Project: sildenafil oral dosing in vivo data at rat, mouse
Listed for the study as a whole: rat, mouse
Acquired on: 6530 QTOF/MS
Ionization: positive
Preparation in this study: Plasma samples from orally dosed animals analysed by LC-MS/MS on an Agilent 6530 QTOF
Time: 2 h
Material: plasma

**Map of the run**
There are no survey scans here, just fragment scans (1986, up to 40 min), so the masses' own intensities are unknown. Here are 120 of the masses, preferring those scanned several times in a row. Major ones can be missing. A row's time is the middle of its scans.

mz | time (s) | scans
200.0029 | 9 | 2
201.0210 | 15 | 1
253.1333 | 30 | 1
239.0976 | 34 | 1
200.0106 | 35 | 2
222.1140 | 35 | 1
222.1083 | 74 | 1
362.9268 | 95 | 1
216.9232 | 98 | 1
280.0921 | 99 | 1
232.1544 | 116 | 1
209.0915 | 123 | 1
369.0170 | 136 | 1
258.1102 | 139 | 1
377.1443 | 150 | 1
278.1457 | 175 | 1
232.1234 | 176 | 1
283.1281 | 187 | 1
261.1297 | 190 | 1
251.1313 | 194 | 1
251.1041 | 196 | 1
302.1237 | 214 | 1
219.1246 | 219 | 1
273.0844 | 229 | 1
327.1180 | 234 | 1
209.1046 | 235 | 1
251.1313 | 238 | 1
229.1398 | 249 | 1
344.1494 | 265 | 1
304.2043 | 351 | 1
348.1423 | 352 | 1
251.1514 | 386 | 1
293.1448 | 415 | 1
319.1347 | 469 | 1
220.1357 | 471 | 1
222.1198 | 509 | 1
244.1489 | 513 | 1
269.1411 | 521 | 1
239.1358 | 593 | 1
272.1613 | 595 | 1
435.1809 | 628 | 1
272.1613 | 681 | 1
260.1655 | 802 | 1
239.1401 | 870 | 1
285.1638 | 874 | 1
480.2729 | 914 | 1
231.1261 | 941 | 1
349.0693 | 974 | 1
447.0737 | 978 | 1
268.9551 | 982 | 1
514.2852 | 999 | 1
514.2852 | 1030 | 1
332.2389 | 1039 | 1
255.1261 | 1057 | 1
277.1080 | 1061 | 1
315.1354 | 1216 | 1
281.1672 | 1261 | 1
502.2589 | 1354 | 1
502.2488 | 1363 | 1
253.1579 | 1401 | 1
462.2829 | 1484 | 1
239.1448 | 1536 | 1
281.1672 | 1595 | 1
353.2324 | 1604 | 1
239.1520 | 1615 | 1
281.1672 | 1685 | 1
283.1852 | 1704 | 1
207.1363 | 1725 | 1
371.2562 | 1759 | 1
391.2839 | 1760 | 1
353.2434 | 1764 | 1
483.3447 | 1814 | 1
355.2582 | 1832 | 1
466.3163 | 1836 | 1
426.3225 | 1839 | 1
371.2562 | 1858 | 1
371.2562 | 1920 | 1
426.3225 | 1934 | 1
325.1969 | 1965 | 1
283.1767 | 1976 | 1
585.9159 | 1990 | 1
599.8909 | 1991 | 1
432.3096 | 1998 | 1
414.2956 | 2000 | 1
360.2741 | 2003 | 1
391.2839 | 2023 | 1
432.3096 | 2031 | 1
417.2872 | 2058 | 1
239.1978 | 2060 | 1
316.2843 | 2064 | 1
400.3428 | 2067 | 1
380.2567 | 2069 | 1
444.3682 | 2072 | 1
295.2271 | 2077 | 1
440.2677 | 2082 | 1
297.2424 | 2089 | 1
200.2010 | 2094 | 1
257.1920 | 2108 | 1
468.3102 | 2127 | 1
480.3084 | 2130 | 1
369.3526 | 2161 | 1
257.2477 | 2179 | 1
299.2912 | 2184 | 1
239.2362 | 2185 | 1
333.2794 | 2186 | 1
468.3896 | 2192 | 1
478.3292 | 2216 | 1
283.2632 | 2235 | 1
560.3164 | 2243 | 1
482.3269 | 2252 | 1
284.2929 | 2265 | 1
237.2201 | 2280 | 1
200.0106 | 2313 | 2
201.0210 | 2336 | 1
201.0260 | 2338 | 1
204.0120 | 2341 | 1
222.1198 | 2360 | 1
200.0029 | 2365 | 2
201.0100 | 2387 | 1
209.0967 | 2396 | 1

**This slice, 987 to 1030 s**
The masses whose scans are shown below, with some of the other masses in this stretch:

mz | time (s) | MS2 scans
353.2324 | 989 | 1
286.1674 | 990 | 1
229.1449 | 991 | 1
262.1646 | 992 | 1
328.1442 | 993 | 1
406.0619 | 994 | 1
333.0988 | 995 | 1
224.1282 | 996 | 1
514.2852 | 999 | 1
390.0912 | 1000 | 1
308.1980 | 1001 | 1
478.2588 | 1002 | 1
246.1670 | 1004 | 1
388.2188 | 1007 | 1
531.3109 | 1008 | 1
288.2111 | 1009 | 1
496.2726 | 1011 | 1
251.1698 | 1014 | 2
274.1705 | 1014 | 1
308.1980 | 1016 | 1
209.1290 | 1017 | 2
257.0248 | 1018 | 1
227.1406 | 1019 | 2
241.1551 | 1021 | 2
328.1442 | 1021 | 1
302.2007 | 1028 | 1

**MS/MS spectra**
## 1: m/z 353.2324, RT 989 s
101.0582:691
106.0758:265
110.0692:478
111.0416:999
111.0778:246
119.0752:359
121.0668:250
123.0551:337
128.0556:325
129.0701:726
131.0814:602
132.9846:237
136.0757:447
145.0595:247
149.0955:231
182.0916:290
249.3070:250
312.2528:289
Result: Tentative composition C20H33O5+. Much of the strong signal is not assigned to this ion.

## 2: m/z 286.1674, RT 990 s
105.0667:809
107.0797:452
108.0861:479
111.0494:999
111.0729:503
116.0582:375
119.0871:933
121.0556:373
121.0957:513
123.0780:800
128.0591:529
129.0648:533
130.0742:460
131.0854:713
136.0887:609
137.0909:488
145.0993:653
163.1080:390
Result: Not annotated.

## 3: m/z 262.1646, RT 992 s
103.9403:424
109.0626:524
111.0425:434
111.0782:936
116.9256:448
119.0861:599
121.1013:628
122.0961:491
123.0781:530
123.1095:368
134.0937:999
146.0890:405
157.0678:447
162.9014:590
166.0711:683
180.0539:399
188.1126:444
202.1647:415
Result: Small ions: 119.0861 C9H11+.

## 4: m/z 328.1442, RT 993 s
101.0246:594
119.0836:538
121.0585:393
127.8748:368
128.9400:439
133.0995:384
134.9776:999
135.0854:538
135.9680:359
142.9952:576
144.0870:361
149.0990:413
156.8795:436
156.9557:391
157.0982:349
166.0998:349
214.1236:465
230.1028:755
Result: Not annotated.

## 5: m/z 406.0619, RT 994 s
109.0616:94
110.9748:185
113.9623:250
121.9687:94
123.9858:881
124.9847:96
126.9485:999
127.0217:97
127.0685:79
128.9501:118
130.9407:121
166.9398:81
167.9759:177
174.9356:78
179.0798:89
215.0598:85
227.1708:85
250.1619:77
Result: No confident match or formula.

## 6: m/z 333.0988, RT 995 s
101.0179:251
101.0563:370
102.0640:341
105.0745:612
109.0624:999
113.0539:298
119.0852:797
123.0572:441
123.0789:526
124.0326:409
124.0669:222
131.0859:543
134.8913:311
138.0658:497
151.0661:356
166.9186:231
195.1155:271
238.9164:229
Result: Small ions: 131.0859 C10H11+, 119.0852 C9H11+.

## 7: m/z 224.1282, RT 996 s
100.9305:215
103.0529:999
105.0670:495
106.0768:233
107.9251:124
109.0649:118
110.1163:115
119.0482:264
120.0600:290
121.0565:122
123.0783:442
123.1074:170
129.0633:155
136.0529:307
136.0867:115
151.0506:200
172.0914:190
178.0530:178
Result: Tentative composition C12H18NO3+. Much of the strong signal is not assigned to this ion.

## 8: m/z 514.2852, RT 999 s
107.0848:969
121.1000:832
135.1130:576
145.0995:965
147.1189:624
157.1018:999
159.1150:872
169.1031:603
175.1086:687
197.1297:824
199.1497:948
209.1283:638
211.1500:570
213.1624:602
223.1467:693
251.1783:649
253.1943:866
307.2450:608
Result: Tentative composition C26H44NO7S+. This scan alone may not settle the call.

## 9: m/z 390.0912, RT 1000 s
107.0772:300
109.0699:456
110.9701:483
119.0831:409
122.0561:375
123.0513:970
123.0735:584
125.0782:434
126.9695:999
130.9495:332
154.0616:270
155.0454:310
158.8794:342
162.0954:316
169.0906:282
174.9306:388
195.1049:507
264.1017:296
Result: Small ions: 155.0454 C6H7N2O3+, 154.0616 C6H8N3O2+.

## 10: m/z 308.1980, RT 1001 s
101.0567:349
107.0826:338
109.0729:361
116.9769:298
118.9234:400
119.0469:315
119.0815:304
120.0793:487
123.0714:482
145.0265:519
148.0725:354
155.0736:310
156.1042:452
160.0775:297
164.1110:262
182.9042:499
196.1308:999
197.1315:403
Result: Small ions: 119.0815 C4H11N2O2+.

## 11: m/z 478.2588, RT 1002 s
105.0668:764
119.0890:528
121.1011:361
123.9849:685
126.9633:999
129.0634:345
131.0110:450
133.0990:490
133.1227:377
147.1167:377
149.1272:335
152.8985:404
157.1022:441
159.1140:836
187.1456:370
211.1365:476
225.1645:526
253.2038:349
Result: Small ions: 147.1167 C11H15+, 133.1227 C7H17O2+, 121.1011 C9H13+.

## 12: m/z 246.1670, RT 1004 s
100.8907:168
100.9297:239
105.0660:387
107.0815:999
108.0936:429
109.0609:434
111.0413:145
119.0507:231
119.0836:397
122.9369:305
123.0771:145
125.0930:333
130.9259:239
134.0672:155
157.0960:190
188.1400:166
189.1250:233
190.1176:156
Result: No annotation.

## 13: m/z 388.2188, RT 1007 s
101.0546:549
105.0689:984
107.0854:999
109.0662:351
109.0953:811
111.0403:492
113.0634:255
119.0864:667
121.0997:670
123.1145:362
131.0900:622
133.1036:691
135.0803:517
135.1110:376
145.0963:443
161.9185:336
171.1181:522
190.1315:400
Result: Small ions: 135.0803 C9H11O+, 107.0854 C8H11+.

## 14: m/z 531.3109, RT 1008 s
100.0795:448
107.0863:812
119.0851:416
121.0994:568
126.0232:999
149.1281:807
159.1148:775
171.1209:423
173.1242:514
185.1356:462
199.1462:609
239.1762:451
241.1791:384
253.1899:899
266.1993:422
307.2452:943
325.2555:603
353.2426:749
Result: Tentative composition C26H47N2O7S+. This scan alone may not settle the call. Confidence 0.81.
Peaks:
107.0863 C8H11+
119.0851 C9H11+
149.1281 C6H17N2O2+
171.1209 C10H19S+
185.1356 C11H21S+
239.1762 C13H23N2O2+
241.1791 C14H25O3+
266.1993 C15H26N2O2+•
307.2452 C20H35S+
325.2555 C20H37OS+

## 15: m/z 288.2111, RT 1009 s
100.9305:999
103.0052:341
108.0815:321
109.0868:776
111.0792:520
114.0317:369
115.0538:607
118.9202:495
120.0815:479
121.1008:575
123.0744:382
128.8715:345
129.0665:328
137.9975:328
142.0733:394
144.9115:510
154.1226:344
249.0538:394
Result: Small ions: 154.1226 C9H16NO+.

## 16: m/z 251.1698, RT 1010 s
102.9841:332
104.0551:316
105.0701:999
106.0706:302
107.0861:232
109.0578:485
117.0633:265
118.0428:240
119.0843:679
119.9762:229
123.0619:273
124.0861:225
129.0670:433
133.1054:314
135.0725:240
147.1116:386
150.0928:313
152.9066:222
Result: No confident match or formula.

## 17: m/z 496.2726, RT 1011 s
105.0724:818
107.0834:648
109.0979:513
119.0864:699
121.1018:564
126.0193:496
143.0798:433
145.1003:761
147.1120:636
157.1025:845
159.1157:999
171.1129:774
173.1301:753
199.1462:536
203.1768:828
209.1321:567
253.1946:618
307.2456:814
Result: Small ions: 171.1129 C8H15N2O2+.

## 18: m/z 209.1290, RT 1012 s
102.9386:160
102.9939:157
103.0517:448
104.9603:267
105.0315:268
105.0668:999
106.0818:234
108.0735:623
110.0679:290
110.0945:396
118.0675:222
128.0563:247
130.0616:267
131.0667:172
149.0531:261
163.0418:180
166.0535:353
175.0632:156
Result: The ion at 105.0668 would be the monomer if this is a proton-bound dimer.

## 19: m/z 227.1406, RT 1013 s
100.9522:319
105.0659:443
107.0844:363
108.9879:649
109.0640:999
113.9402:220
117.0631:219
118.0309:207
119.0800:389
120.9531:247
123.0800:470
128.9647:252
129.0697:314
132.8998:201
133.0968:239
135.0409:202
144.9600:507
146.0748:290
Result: Small ions: 105.0659 C3H9N2O2+.

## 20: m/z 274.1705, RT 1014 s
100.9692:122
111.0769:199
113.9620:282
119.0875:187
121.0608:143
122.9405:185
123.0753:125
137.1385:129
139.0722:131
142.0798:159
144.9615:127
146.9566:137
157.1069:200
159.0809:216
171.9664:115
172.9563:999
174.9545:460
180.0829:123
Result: Not annotated.

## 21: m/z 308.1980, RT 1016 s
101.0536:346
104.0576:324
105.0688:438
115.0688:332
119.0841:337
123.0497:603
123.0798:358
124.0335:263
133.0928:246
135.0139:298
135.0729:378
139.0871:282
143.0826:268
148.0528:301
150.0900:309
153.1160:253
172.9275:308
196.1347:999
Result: Small ions: 139.0871 C7H11N2O+.

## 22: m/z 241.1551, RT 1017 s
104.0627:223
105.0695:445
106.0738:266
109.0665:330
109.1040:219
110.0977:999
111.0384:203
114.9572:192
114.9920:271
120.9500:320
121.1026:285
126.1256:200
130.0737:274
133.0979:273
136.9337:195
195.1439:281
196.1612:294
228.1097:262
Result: Tentative composition C12H21N2O3+. This scan alone may not settle the call. Much of the strong signal is not assigned to this ion.

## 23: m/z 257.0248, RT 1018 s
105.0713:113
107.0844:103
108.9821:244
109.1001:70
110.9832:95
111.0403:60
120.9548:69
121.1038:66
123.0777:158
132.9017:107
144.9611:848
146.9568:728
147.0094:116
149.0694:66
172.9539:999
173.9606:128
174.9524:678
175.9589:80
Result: Likely inorganic or metal-containing ion. Confidence 0.80.

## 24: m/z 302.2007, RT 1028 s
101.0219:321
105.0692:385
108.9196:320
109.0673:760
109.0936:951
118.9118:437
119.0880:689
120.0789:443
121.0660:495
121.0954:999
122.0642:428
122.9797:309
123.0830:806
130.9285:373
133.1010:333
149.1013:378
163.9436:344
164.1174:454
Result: Unknown.

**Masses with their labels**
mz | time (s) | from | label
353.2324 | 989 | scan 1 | tentatively C20H33O5+ (the spectrum may be mixed)
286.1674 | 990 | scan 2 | unknown
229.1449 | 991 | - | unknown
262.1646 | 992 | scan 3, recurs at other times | unknown (perhaps background, or a peak's tail)
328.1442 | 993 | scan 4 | unknown
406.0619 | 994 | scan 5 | unknown
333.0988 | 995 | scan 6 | unknown
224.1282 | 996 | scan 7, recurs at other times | tentatively C12H18NO3+ (the spectrum may be mixed) (perhaps background, or a peak's tail)
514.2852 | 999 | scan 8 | tentatively C26H44NO7S+
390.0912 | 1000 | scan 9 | unknown
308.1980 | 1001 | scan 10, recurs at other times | unknown (perhaps background, or a peak's tail)
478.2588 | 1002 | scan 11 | unknown
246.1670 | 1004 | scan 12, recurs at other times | unknown (perhaps background, or a peak's tail)
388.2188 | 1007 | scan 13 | unknown
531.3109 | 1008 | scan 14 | tentatively C26H47N2O7S+
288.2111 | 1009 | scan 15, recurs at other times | unknown (perhaps background, or a peak's tail)
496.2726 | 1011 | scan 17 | unknown
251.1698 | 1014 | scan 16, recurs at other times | unknown (perhaps background, or a peak's tail)
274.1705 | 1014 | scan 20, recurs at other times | unknown (perhaps background, or a peak's tail)
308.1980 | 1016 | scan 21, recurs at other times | unknown (perhaps background, or a peak's tail)
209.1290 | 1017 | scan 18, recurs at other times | unknown (perhaps background, or a peak's tail)
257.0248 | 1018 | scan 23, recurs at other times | probably an inorganic or metal-containing ion (perhaps background, or a peak's tail)
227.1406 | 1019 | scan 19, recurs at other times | unknown (perhaps background, or a peak's tail)
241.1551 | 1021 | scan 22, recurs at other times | tentatively C12H21N2O3+ (the spectrum may be mixed) (perhaps background, or a peak's tail)
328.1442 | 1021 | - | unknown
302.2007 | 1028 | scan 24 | unknown